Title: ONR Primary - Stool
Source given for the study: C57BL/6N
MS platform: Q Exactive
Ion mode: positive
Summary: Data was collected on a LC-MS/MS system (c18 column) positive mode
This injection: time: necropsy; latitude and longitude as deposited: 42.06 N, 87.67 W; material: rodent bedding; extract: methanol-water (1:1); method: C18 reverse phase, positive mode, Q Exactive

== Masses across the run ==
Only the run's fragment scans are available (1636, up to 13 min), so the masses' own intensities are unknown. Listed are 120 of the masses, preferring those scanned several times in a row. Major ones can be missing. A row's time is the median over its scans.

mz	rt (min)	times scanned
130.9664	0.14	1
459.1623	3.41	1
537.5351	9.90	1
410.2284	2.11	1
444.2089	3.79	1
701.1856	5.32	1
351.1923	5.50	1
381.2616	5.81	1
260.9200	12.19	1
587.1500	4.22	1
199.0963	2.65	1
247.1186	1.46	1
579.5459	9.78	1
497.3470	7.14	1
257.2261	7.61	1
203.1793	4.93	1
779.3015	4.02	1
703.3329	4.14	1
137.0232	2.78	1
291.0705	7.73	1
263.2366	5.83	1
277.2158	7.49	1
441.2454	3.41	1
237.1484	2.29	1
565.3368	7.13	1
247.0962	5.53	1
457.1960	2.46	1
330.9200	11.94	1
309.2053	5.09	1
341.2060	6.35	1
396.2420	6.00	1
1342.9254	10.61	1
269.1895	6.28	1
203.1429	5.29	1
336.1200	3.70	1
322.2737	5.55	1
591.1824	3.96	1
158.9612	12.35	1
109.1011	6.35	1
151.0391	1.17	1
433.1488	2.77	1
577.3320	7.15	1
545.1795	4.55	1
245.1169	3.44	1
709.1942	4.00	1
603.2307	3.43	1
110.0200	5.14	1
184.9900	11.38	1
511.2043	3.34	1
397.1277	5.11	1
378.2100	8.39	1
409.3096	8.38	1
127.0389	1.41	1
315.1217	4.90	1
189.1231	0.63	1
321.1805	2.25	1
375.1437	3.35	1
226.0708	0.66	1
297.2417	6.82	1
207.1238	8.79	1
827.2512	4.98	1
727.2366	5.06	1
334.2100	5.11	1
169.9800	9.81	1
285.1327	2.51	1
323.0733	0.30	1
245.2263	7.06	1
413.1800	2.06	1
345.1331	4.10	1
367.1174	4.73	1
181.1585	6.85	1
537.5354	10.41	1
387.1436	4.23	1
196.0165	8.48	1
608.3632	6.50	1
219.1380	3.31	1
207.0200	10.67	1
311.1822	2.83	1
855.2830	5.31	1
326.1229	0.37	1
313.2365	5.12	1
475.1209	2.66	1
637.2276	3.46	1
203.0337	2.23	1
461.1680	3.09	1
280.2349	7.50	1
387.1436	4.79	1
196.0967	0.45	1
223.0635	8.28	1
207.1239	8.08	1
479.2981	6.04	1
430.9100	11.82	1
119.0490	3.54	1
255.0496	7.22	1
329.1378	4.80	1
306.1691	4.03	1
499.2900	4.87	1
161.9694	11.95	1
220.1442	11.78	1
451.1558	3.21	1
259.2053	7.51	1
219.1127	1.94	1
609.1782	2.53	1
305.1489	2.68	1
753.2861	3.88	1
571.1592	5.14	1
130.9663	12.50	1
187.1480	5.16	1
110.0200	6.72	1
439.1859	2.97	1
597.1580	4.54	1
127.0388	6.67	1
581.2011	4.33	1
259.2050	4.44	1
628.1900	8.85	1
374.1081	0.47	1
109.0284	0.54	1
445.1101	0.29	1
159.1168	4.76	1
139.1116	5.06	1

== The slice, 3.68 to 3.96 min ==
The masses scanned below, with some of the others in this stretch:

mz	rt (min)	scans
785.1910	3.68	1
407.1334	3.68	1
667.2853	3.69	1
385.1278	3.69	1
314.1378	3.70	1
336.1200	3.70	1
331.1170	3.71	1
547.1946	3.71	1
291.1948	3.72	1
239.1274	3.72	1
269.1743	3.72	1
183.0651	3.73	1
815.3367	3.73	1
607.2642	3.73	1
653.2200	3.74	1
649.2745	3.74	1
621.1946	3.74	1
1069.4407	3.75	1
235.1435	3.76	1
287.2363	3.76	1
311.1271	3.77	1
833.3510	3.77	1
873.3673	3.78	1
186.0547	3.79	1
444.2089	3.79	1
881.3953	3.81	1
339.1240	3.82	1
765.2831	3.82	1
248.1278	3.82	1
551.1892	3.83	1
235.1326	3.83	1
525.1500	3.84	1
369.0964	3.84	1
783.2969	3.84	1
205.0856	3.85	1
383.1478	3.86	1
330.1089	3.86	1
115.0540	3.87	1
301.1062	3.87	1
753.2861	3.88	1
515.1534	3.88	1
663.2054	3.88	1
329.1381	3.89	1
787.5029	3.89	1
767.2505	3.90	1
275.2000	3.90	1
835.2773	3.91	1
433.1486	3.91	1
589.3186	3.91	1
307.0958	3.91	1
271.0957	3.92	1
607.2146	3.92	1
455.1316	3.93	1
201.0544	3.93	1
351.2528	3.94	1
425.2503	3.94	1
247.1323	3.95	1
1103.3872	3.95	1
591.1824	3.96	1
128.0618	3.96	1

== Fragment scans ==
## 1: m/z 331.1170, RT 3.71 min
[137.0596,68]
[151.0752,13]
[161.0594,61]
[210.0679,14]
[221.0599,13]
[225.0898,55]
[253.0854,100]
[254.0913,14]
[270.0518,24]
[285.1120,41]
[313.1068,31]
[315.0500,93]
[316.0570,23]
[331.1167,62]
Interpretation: C18H19O6+; most likely C18H18O6 as [M+H]+. No structure assigned.
Peak formulas, by exact mass: 331.1167: precursor | 313.1068: C18H17O5+ (loss of H2O) | 285.1120: C17H17O4+ (loss of CH2O2) | 270.0518: C15H10O5+• | 253.0854: C16H13O3+ (loss of C2H6O3) | 221.0599: C15H9O2+ | 210.0679: C14H10O2+• | 161.0594: C10H9O2+ (loss of C8H10O4) | 151.0752: C9H11O2+ (loss of C9H8O4) | 137.0596: C8H9O2+ (loss of C10H10O4)

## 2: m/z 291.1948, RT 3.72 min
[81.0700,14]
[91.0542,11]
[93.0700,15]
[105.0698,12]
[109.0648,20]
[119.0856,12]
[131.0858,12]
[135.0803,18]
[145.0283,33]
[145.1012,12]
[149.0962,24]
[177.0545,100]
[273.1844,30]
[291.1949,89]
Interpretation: Ion formula C18H27O3+; adduct and structure open.
Peak formulas, by exact mass: 291.1949: precursor | 273.1844: C18H25O2+ (loss of H2O) | 177.0545: C10H9O3+ (loss of C8H18) | 149.0962: C10H13O+ (loss of C8H14O2) | 145.1012: C11H13+ (loss of C7H14O3) | 145.0283: C9H5O2+ | 135.0803: C9H11O+ (loss of C9H16O2) | 131.0858: C10H11+ (loss of C8H16O3) | 119.0856: C9H11+ (loss of C9H16O3) | 109.0648: C7H9O+ (loss of C11H18O2) | 105.0698: C8H9+ (loss of C10H18O3) | 93.0700: C7H9+ (loss of C11H18O3) | 91.0542: C7H7+ | 81.0700: C6H9+

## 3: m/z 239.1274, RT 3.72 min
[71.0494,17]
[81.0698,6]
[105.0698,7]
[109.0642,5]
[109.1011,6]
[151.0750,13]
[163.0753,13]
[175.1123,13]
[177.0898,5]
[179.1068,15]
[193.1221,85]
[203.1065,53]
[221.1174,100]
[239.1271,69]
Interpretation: C13H19O4+; most likely C13H18O4 as [M+H]+. No structure assigned.
Peak formulas, by exact mass: 239.1271: precursor | 221.1174: C13H17O3+ (loss of H2O) | 203.1065: C13H15O2+ (loss of 2 H2O) | 193.1221: C12H17O2+ (loss of CH2O2) | 179.1068: C11H15O2+ (loss of C2H4O2) | 175.1123: C12H15O+ (loss of CH2O2 + H2O) | 163.0753: C10H11O2+ (loss of C3H8O2) | 151.0750: C9H11O2+ (loss of C4H8O2) | 109.1011: C8H13+ (loss of C5H6O4) | 109.0642: C7H9O+ (loss of C6H10O3) | 105.0698: C8H9+ (loss of C5H10O4) | 81.0698: C6H9+ (loss of C7H10O4) | 71.0494: C4H7O+ (loss of C9H12O3)

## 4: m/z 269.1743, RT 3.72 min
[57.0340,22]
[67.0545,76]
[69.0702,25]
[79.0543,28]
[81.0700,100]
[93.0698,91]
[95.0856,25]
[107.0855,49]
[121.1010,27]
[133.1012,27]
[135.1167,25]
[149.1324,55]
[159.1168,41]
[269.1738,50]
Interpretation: Ion formula C15H25O4+; adduct and structure open.
Peak formulas, by exact mass: 269.1738: precursor | 159.1168: C12H15+ | 149.1324: C11H17+ (loss of C4H8O4) | 135.1167: C10H15+ (loss of C5H10O4) | 133.1012: C10H13+ (loss of C5H12O4) | 121.1010: C9H13+ (loss of C6H12O4) | 107.0855: C8H11+ (loss of C7H14O4) | 95.0856: C7H11+ (loss of C8H14O4) | 93.0698: C7H9+ (loss of C8H16O4) | 81.0700: C6H9+ (loss of C9H16O4) | 79.0543: C6H7+ (loss of C9H18O4) | 69.0702: C5H9+ | 67.0545: C5H7+ | 57.0340: C3H5O+

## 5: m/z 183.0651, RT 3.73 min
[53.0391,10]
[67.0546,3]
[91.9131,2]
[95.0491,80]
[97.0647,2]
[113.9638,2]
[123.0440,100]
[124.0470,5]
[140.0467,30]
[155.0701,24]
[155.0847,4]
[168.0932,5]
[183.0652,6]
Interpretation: C9H10O4, seen as [M+H]+. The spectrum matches Syringaldehyde, COc1cc(C=O)cc(OC)c1O (MSI level 2). Compound class: Benzenoids > Phenols.
Peak formulas, by exact mass: 183.0652: precursor | 155.0701: C8H11O3+ (loss of CO) | 140.0467: C7H8O3+• | 123.0440: C7H7O2+ (loss of C2H4O2) | 95.0491: C6H7O+ (loss of C3H4O3) | 67.0546: C5H7+ (loss of C4H4O4) | 53.0391: C4H5+ (loss of C5H6O4)

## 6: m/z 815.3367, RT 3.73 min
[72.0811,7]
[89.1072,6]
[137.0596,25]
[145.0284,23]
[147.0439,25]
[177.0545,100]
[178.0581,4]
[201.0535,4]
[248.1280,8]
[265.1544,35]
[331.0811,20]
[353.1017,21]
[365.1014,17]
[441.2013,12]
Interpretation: Low-mass fragments fit 89.1072 C4H13N2+, 72.0811 C4H10N+.

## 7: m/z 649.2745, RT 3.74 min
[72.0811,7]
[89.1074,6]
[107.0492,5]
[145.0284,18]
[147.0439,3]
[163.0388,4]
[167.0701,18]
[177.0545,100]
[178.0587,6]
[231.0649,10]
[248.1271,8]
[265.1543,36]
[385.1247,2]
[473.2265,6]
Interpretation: C35H41N2O10+; most likely C35H40N2O10 as [M+H]+. No structure assigned.
Peak formulas, by exact mass: 473.2265: C25H33N2O7+ (loss of C10H8O3) | 265.1543: C14H21N2O3+ | 248.1271: C14H18NO3+ | 231.0649: C13H11O4+ | 177.0545: C10H9O3+ | 167.0701: C9H11O3+ | 163.0388: C9H7O3+ | 145.0284: C9H5O2+ | 107.0492: C7H7O+ | 89.1074: C4H13N2+ | 72.0811: C4H10N+

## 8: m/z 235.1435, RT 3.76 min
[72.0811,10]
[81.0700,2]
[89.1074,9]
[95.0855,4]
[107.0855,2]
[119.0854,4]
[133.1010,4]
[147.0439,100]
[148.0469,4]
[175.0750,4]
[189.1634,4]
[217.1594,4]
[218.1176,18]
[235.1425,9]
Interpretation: [M+H]+ of C13H18N2O2; probably Coumaroyl putrescin, NCCCCNC(=O)C=Cc1ccc(O)cc1 or a near isomer. Likely class: Cinnamic acids and derivatives.
Ranked candidates for C13H18N2O2 [M+H]+: Coumaroyl putrescin, NCCCCNC(=O)C=Cc1ccc(O)cc1 43% | none of these 57%
Peak formulas, by exact mass: 235.1425: precursor | 218.1176: C13H16NO2+ (loss of NH3) | 147.0439: C9H7O2+ (loss of C4H12N2) | 133.1010: C10H13+ (loss of C3H6N2O2) | 95.0855: C7H11+ (loss of C6H8N2O2) | 89.1074: C4H13N2+ (loss of C9H6O2) | 72.0811: C4H10N+ (loss of C9H9NO2)

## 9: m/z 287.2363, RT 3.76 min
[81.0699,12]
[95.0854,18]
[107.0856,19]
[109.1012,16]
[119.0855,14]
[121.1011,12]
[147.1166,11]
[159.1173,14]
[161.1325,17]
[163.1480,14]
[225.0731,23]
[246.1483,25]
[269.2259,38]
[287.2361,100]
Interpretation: Ion formula C20H31O+; adduct and structure open.
Peak formulas, by exact mass: 287.2361: precursor | 269.2259: C20H29+ (loss of H2O) | 163.1480: C12H19+ (loss of C8H12O) | 161.1325: C12H17+ (loss of C8H14O) | 159.1173: C12H15+ (loss of C8H16O) | 147.1166: C11H15+ (loss of C9H16O) | 121.1011: C9H13+ (loss of C11H18O) | 119.0855: C9H11+ (loss of C11H20O) | 109.1012: C8H13+ (loss of C12H18O) | 107.0856: C8H11+ (loss of C12H20O) | 95.0854: C7H11+ (loss of C13H20O) | 81.0699: C6H9+

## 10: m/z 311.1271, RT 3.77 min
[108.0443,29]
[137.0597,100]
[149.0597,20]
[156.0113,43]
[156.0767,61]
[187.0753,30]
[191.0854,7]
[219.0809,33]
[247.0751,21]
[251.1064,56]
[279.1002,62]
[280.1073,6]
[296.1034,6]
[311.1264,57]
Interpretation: Ion formula C19H19O4+; adduct and structure open.
Peak formulas, by exact mass: 311.1264: precursor | 251.1064: C17H15O2+ (loss of C2H4O2) | 247.0751: C17H11O2+ | 219.0809: C16H11O+ (loss of C3H8O3) | 191.0854: C15H11+ (loss of C4H8O4) | 187.0753: C12H11O2+ (loss of C7H8O2) | 149.0597: C9H9O2+ (loss of C10H10O2) | 137.0597: C8H9O2+ (loss of C11H10O2)

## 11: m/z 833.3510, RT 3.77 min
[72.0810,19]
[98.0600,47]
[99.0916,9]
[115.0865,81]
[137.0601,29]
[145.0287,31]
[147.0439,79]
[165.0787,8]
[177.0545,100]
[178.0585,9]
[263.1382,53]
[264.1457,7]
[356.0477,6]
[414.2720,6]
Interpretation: Low-mass fragments fit 137.0601 C8H9O2+, 115.0865 C5H11N2O+, 99.0916 C5H11N2+, 98.0600 C5H8NO+, 72.0810 C4H10N+.

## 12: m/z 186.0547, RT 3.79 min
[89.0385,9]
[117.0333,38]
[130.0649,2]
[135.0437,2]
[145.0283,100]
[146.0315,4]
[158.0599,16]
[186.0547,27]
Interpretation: Ion formula C11H8NO2+; adduct and structure open.
Peak formulas, by exact mass: 186.0547: precursor | 158.0599: C10H8NO+ (loss of CO) | 145.0283: C9H5O2+ (loss of C2H3N) | 117.0333: C8H5O+ (loss of C3H3NO) | 89.0385: C7H5+ (loss of C4H3NO2)

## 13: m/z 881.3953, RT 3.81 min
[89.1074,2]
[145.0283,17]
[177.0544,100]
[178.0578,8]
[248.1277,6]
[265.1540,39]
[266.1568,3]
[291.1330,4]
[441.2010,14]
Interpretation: Ion formula C48H57N4O12+; adduct and structure open. Likely class: Cinnamic acids and derivatives.
Peak formulas, by exact mass: 441.2010: C24H29N2O6+ | 265.1540: C14H21N2O3+ | 248.1277: C14H18NO3+ | 177.0544: C10H9O3+ | 145.0283: C9H5O2+

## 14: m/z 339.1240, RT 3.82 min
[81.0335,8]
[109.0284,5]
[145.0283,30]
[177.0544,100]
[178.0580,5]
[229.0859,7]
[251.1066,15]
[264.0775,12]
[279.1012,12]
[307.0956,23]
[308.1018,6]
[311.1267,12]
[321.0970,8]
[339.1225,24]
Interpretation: Ion formula C20H19O5+; adduct and structure open.
Peak formulas, by exact mass: 339.1225: precursor | 311.1267: C19H19O4+ (loss of CO) | 307.0956: C19H15O4+ (loss of CH4O) | 279.1012: C18H15O3+ (loss of C2H4O2) | 264.0775: C17H12O3+• | 251.1066: C17H15O2+ (loss of C3H4O3) | 229.0859: C14H13O3+ (loss of C6H6O2) | 177.0544: C10H9O3+ (loss of C10H10O2) | 145.0283: C9H5O2+ (loss of C11H14O3) | 109.0284: C6H5O2+ | 81.0335: C5H5O+

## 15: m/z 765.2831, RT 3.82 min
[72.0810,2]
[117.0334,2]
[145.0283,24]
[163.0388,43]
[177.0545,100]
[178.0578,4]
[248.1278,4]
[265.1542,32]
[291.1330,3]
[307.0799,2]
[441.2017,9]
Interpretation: C39H45N2O14+; most likely C39H44N2O14 as [M+H]+. No structure assigned. Likely class: Cinnamic acids and derivatives.
Peak formulas, by exact mass: 441.2017: C24H29N2O6+ | 265.1542: C14H21N2O3+ | 177.0545: C10H9O3+ | 163.0388: C9H7O3+ | 145.0283: C9H5O2+

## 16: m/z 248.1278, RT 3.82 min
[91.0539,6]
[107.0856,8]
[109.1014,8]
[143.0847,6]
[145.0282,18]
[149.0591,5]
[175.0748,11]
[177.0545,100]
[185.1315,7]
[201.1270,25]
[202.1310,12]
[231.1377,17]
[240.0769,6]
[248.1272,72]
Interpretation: Ion formula C14H18NO3+; adduct and structure open. Likely class: Cinnamic acids and derivatives.
Peak formulas, by exact mass: 248.1272: precursor | 177.0545: C10H9O3+ (loss of C4H9N) | 175.0748: C11H11O2+ (loss of C3H7NO) | 149.0591: C9H9O2+ (loss of C5H9NO) | 145.0282: C9H5O2+ (loss of C5H13NO) | 143.0847: C11H11+ (loss of C3H7NO3) | 109.1014: C8H13+ (loss of C6H5NO3) | 107.0856: C8H11+ (loss of C6H7NO3) | 91.0539: C7H7+ (loss of C7H11NO3)

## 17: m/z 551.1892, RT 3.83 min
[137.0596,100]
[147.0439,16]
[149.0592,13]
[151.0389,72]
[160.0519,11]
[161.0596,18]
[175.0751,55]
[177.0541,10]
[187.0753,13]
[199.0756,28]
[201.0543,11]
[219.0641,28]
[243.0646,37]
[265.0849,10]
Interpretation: C30H31O10+; most likely C30H30O10 as [M+H]+. No structure assigned.
Peak formulas, by exact mass: 265.0849: C17H13O3+ | 243.0646: C14H11O4+ | 219.0641: C12H11O4+ | 201.0543: C12H9O3+ | 199.0756: C13H11O2+ | 187.0753: C12H11O2+ | 177.0541: C10H9O3+ | 175.0751: C11H11O2+ | 161.0596: C10H9O2+ | 160.0519: C10H8O2+• | 151.0389: C8H7O3+ | 149.0592: C9H9O2+ | 147.0439: C9H7O2+ | 137.0596: C8H9O2+

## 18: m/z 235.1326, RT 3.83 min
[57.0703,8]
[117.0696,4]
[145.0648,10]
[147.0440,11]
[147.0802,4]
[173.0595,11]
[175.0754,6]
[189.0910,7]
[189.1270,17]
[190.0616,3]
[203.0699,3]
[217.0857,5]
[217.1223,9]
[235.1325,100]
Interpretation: Ion formula C14H19O3+; adduct and structure open.
Peak formulas, by exact mass: 235.1325: precursor | 217.1223: C14H17O2+ (loss of H2O) | 189.1270: C13H17O+ (loss of CH2O2) | 189.0910: C12H13O2+ (loss of C2H6O) | 175.0754: C11H11O2+ (loss of C3H8O) | 173.0595: C11H9O2+ | 147.0802: C10H11O+ (loss of C4H8O2) | 147.0440: C9H7O2+ (loss of C5H12O) | 145.0648: C10H9O+ (loss of C4H10O2) | 117.0696: C9H9+ (loss of C5H10O3) | 57.0703: C4H9+ (loss of C10H10O3)

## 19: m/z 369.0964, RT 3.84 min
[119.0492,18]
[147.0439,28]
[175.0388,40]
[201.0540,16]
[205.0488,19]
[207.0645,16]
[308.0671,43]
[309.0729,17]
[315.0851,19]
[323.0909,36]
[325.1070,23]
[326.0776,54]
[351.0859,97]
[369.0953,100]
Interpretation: Ion formula C20H17O7+; adduct and structure open.
Peak formulas, by exact mass: 369.0953: precursor | 351.0859: C20H15O6+ (loss of H2O) | 326.0776: C18H14O6+• | 325.1070: C19H17O5+ (loss of CO2) | 323.0909: C19H15O5+ (loss of CH2O2) | 315.0851: C17H15O6+ (loss of C3H2O) | 308.0671: C18H12O5+• | 207.0645: C11H11O4+ (loss of C9H6O3) | 205.0488: C11H9O4+ (loss of C9H8O3) | 201.0540: C12H9O3+ (loss of C8H8O4) | 175.0388: C10H7O3+ (loss of C10H10O4) | 147.0439: C9H7O2+ | 119.0492: C8H7O+

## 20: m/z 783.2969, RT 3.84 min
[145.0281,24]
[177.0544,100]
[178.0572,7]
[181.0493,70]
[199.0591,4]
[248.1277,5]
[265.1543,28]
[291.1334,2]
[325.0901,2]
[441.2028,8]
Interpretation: Ion formula probably C39H47N2O15+. Another ion of the same compound would help confirm this.
Peak formulas, by exact mass: 441.2028: C24H29N2O6+ | 265.1543: C14H21N2O3+ | 248.1277: C14H18NO3+ | 199.0591: C9H11O5+ | 181.0493: C9H9O4+ | 177.0544: C10H9O3+ | 145.0281: C9H5O2+

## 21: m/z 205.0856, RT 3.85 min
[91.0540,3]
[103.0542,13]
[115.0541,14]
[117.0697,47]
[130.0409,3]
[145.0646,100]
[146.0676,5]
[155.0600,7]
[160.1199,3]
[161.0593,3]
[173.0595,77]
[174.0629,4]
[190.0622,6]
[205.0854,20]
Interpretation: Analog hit: Sinapyl alcohol | COc1cc(C=CCO)cc(OC)c1O | [M+H-H2O]+ | delta +12.0000 | +C. That gives C12H13O3+.
Peak formulas, by exact mass: 205.0854: precursor | 173.0595: C11H9O2+ (loss of CH4O) | 161.0593: C10H9O2+ (loss of C2H4O) | 145.0646: C10H9O+ (loss of C2H4O2) | 117.0697: C9H9+ (loss of C3H4O3) | 115.0541: C9H7+ (loss of C3H6O3) | 103.0542: C8H7+ (loss of C4H6O3) | 91.0540: C7H7+ (loss of C5H6O3)

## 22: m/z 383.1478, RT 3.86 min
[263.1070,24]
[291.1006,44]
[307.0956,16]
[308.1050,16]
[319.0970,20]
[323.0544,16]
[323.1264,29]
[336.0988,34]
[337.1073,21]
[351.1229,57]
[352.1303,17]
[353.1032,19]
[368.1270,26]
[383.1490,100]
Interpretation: C22H23O6+; most likely C22H22O6 as [M+H]+. No structure assigned.
Ranked candidates for C22H22O6 [M+H]+: Rickenyl A, COc1ccc(-c2c(O)c(O)c(-c3ccc(OC)cc3)c(OC)c2OC)cc1 24% | Rickenyl C, COc1ccc(-c2c(O)c(OC)c(-c3ccc(OC)cc3)c(OC)c2O)cc1 5% | COc1cc(-c2cccc(-c3cc(OC)c(O)c(OC)c3)c2)cc(OC)c1O 5% | none of these 66%
Peak formulas, by exact mass: 383.1490: precursor | 352.1303: C21H20O5+• | 351.1229: C21H19O5+ (loss of CH4O) | 337.1073: C20H17O5+ (loss of C2H6O) | 336.0988: C20H16O5+• | 323.1264: C20H19O4+ (loss of C2H4O2) | 319.0970: C20H15O4+ | 308.1050: C19H16O4+• | 307.0956: C19H15O4+ (loss of C3H8O2) | 291.1006: C19H15O3+ (loss of C3H8O3) | 263.1070: C18H15O2+ (loss of C4H8O4)

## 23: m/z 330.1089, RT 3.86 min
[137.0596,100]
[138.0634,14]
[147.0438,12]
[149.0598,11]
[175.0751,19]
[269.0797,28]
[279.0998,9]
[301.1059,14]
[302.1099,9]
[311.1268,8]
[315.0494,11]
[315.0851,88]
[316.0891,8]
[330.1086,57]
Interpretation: Candidate ion formulas, none certain: C16H16N3O5+ 0.12.

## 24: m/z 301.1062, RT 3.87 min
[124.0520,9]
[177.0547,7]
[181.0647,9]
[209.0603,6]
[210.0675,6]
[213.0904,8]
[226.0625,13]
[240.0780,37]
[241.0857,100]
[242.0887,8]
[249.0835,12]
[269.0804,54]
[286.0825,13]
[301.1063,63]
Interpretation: Formula C17H16O5, ion [M+H]+. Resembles 3,4,6-trimethoxyphenanthrene-2,7-diol (COc1cc2c(ccc3cc(O)c(OC)c(OC)c32)cc1O) but not peak for peak; possibly an isomer. Belongs to Phenanthrenes and derivatives.
Peak formulas, by exact mass: 301.1063: precursor | 286.0825: C16H14O5+• | 269.0804: C16H13O4+ (loss of CH4O) | 241.0857: C15H13O3+ (loss of C2H4O2) | 240.0780: C15H12O3+• | 226.0625: C14H10O3+• | 213.0904: C14H13O2+ (loss of C3H4O3) | 209.0603: C14H9O2+ (loss of C3H8O3) | 181.0647: C13H9O+ (loss of C4H8O4)

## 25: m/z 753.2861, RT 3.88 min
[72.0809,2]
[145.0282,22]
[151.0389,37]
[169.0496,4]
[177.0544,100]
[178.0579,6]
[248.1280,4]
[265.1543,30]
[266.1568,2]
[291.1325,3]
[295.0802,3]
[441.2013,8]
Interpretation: C38H45N2O14+; most likely C38H44N2O14 as [M+H]+. No structure assigned.
Ranked candidates for C38H44N2O14 [M+H]+: COc1cc(C=CC(=O)NCCCCNC(=O)C=Cc2ccc(OC3OC(COC(=O)c4ccc(O)c(OC)c4)C(O)C(O)C3O)c(OC)c2)ccc1O (in silico) 17% | none of these 83%
Peak formulas, by exact mass: 441.2013: C24H29N2O6+ | 265.1543: C14H21N2O3+ | 248.1280: C14H18NO3+ | 177.0544: C10H9O3+ | 169.0496: C8H9O4+ | 151.0389: C8H7O3+ | 145.0282: C9H5O2+

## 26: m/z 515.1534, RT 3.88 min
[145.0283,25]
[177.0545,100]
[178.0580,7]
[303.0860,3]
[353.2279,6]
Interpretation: C26H27O11+; most likely C26H26O11 as [M+H]+. No structure assigned. Likely class: Cinnamic acids and derivatives.
Ranked candidates for C26H28O12 [M+H-H2O]+: COc1cc(C=CC(=O)OC2C(O)C(O)C(O)C(OC(=O)C=Cc3ccc(O)c(OC)c3)C2O)ccc1O 9% | COc1cc(C=CC(=O)OC2C(O)C(O)C(OC(=O)C=Cc3ccc(O)c(OC)c3)C(O)C2O)ccc1O 6% | none of these 85%
Peak formulas, by exact mass: 177.0545: C10H9O3+ | 145.0283: C9H5O2+

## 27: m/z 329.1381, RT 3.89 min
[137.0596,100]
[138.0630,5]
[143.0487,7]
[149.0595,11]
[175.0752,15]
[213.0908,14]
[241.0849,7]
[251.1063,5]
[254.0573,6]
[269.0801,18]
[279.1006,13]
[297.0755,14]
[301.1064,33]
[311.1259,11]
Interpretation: Ion formula probably C19H21O5+. Another ion of the same compound would help confirm this.
Peak formulas, by exact mass: 301.1064: C17H17O5+ (loss of C2H4) | 279.1006: C18H15O3+ | 269.0801: C16H13O4+ (loss of C3H8O) | 251.1063: C17H15O2+ (loss of C2H6O3) | 241.0849: C15H13O3+ (loss of C4H8O2) | 213.0908: C14H13O2+ (loss of C5H8O3) | 175.0752: C11H11O2+ (loss of C8H10O3) | 149.0595: C9H9O2+ (loss of C10H12O3) | 143.0487: C10H7O+ (loss of C9H14O4) | 137.0596: C8H9O2+ (loss of C11H12O3)

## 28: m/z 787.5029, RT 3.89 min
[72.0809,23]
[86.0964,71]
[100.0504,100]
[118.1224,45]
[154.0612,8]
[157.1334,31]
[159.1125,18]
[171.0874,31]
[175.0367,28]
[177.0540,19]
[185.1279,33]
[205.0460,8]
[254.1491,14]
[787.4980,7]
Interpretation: Low-mass fragments fit 171.0874 C6H11N4O2+, 159.1125 C7H15N2O2+, 157.1334 C8H17N2O+, 154.0612 C6H8N3O2+, 118.1224 C6H16NO+, 100.0504 C3H6N3O+, 86.0964 C5H12N+, 72.0809 C4H10N+. Possible markers: 86.0964 (leucine or isoleucine immonium).

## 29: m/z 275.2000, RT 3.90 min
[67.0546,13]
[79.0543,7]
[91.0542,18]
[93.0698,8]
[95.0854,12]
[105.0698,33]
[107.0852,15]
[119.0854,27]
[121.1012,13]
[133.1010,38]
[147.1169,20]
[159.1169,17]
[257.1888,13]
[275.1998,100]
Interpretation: Ion formula C18H27O2+; adduct and structure open. Likely class: Fatty Acyls.
Peak formulas, by exact mass: 275.1998: precursor | 159.1169: C12H15+ (loss of C6H12O2) | 147.1169: C11H15+ (loss of C7H12O2) | 133.1010: C10H13+ (loss of C8H14O2) | 121.1012: C9H13+ (loss of C9H14O2) | 119.0854: C9H11+ (loss of C9H16O2) | 107.0852: C8H11+ (loss of C10H16O2) | 105.0698: C8H9+ (loss of C10H18O2) | 95.0854: C7H11+ (loss of C11H16O2) | 93.0698: C7H9+ (loss of C11H18O2) | 91.0542: C7H7+ (loss of C11H20O2) | 79.0543: C6H7+ (loss of C12H20O2) | 67.0546: C5H7+

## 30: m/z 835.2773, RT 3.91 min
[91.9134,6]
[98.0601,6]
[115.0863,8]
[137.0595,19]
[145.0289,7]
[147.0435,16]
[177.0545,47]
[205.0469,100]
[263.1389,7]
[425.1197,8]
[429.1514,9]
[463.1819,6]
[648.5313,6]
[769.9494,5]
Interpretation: Low-mass fragments fit 115.0863 C5H11N2O+, 98.0601 C5H8NO+.

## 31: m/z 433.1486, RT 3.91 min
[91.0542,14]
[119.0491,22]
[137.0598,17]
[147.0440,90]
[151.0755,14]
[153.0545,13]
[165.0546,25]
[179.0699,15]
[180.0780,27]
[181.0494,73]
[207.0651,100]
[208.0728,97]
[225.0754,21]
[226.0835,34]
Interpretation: C22H25O9+; most likely C22H24O9 as [M+H]+. No structure assigned. Likely class: Organooxygen compounds.
Ranked candidates for C22H24O9 [M+H]+: COc1cc(C(=O)C(CO)Oc2c(OC)cc(C=CC=O)cc2OC)cc(OC)c1O (in silico) 16% | COc1cc(C(C)=O)ccc1OC(CO)C(=O)c1cc(OC)c(OC(C)=O)c(OC)c1 6% | none of these 78%
Peak formulas, by exact mass: 226.0835: C11H14O5+• | 225.0754: C11H13O5+ | 208.0728: C11H12O4+• | 207.0651: C11H11O4+ | 181.0494: C9H9O4+ | 180.0780: C10H12O3+• | 179.0699: C10H11O3+ | 165.0546: C9H9O3+ | 153.0545: C8H9O3+ | 151.0755: C9H11O2+ | 147.0440: C9H7O2+ | 137.0598: C8H9O2+ | 119.0491: C8H7O+ | 91.0542: C7H7+

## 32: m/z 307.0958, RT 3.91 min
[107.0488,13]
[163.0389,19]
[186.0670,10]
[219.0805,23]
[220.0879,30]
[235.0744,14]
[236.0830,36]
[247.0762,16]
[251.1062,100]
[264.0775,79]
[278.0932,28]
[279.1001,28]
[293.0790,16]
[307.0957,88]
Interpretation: C19H15O4+; most likely C19H14O4 as [M+H]+. No structure assigned.
Peak formulas, by exact mass: 307.0957: precursor | 278.0932: C18H14O3+• | 264.0775: C17H12O3+• | 251.1062: C17H15O2+ (loss of C2O2) | 247.0762: C17H11O2+ (loss of C2H4O2) | 236.0830: C16H12O2+• | 235.0744: C16H11O2+ (loss of C3H4O2) | 220.0879: C16H12O+• | 219.0805: C16H11O+ (loss of C3H4O3) | 163.0389: C9H7O3+ (loss of C10H8O) | 107.0488: C7H7O+

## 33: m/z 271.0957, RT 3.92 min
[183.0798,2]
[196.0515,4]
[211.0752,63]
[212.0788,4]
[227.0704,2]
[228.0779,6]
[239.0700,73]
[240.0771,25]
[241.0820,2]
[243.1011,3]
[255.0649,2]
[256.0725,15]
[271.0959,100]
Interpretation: C16H15O4+; most likely C16H14O4 as [M+H]+. No structure assigned.
Ranked candidates for C16H14O4 [M+H]+: COc1cc(O)c2c(ccc3cc(OC)c(O)cc32)c1 (in silico) 7% | 3,5-dimethoxy-2,7-phenanthrenediol, COc1cc2c(ccc3cc(O)cc(OC)c32)cc1O 6% | COc1cc(O)c2c(ccc3cc(O)c(OC)cc32)c1 (in silico) 3% | none of these 84%
Peak formulas, by exact mass: 271.0959: precursor | 256.0725: C15H12O4+• | 240.0771: C15H12O3+• | 239.0700: C15H11O3+ (loss of CH4O) | 211.0752: C14H11O2+ (loss of C2H4O2)

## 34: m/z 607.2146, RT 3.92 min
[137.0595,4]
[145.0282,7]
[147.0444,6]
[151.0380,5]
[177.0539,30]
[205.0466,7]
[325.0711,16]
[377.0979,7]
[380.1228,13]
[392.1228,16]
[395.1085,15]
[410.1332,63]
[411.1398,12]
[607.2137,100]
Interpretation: C31H36NaO11+; most likely C31H36O11 as [M+Na]+. No structure assigned. Likely class: 2-arylbenzofuran flavonoids.
Ranked candidates for C31H36O11 [M+Na]+: buddlenol B, COc1cc(C(O)C(CO)Oc2c(OC)cc(C3Oc4c(OC)cc(C=CCO)cc4C3CO)cc2OC)ccc1O 47% | none of these 53%
Peak formulas, by exact mass: 607.2137: precursor | 411.1398: C21H24NaO7+ (loss of C10H12O4) | 410.1332: C21H23NaO7+• | 395.1085: C20H20NaO7+ | 392.1228: C21H21NaO6+• | 380.1228: C20H21NaO6+• | 377.0979: C20H18NaO6+ | 325.0711: C18H13O6+ | 205.0466: C9H10NaO4+ | 177.0539: C10H9O3+ | 151.0380: C8H7O3+ | 147.0444: C9H7O2+ | 145.0282: C9H5O2+ | 137.0595: C8H9O2+

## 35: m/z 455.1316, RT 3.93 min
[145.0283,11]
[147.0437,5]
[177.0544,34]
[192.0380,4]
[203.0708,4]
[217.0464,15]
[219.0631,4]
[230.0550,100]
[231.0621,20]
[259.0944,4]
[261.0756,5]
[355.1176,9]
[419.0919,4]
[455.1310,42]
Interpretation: Elutes with scan 31, and the two masses fit one molecule, C22H24O9, as [M+H]+ there and [M+Na]+ here. That would make the ion C22H24NaO9+.
Ranked candidates for C22H24O9 [M+Na]+: COc1cc(C(=O)C(CO)Oc2c(OC)cc(C=CC=O)cc2OC)cc(OC)c1O (in silico) 15% | COC(=O)C=Cc1ccc(OC(CO)C(=O)c2cc(OC)c(O)c(OC)c2)c(OC)c1 (in silico) 7% | none of these 78%
Peak formulas, by exact mass: 455.1310: precursor | 355.1176: C20H19O6+ (loss of C2H5NaO3) | 261.0756: C14H13O5+ (loss of C8H11NaO4) | 259.0944: C13H16NaO4+ (loss of C9H8O5) | 231.0621: C11H12NaO4+ | 230.0550: C11H11NaO4+• | 219.0631: C10H12NaO4+ | 217.0464: C10H10NaO4+ | 177.0544: C10H9O3+ | 147.0437: C9H7O2+ | 145.0283: C9H5O2+

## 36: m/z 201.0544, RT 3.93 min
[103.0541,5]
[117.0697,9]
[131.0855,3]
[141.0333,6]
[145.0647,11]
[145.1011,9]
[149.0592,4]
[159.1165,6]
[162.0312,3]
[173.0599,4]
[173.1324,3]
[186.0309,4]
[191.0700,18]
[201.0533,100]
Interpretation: Ion formula C12H9O3+; adduct and structure open.

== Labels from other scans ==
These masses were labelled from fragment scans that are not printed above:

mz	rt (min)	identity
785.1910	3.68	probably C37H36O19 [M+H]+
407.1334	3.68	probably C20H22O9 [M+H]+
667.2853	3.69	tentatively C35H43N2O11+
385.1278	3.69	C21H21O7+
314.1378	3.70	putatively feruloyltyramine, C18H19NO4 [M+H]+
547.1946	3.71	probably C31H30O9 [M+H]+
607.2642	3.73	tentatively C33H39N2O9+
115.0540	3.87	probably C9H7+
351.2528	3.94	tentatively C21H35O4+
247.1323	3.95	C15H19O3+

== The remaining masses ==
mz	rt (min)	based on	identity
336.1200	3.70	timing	probably [M+Na]+ of the molecule that gives 314.1378 (putatively feruloyltyramine)
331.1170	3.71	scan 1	probably C18H18O6 [M+H]+
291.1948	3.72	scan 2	C18H27O3+
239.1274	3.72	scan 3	probably C13H18O4 [M+H]+
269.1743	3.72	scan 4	C15H25O4+
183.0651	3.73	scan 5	putatively Syringaldehyde, C9H10O4 [M+H]+
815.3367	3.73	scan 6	no label
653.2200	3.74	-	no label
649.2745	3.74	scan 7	probably C35H40N2O10 [M+H]+
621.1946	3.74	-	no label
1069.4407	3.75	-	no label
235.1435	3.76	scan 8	likely Coumaroyl putrescin or an isomer, C13H18N2O2 [M+H]+
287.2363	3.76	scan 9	C20H31O+
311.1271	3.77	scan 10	C19H19O4+
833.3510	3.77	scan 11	no label
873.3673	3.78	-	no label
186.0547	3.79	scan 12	C11H8NO2+
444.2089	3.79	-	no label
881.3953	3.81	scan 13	C48H57N4O12+
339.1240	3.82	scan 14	C20H19O5+
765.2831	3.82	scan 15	probably C39H44N2O14 [M+H]+
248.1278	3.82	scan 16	C14H18NO3+
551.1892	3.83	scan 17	probably C30H30O10 [M+H]+
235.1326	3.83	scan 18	C14H19O3+
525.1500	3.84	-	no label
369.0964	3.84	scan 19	C20H17O7+
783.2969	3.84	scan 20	tentatively C39H47N2O15+
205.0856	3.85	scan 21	C12H13O3+
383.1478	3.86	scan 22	probably C22H22O6 [M+H]+
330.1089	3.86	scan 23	no label
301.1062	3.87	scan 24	tentatively 3,4,6-trimethoxyphenanthrene-2,7-diol or an isomer, C17H16O5 [M+H]+
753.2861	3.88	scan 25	probably C38H44N2O14 [M+H]+
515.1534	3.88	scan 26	probably C26H26O11 [M+H]+
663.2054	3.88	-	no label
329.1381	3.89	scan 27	tentatively C19H21O5+
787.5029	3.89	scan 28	no label
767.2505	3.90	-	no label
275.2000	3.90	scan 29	C18H27O2+
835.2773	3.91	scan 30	no label
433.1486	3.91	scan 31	probably C22H24O9 [M+H]+
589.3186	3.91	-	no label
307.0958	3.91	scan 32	probably C19H14O4 [M+H]+
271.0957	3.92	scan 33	probably C16H14O4 [M+H]+
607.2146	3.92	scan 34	probably C31H36O11 [M+Na]+
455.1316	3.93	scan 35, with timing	probably [M+Na]+ of the molecule that gives 433.1486 (C22H24O9)
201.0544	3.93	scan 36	probably C12H9O3+
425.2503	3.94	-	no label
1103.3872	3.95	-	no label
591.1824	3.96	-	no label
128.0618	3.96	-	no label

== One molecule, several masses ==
- At 3.70 min, 2 masses probably come from one molecule, putatively feruloyltyramine (C18H19NO4): 314.1378 [M+H]+ and 336.1200 [M+Na]+.
- At 3.91 min, 2 masses probably come from one molecule, C22H24O9: 433.1486 [M+H]+ and 455.1316 [M+Na]+.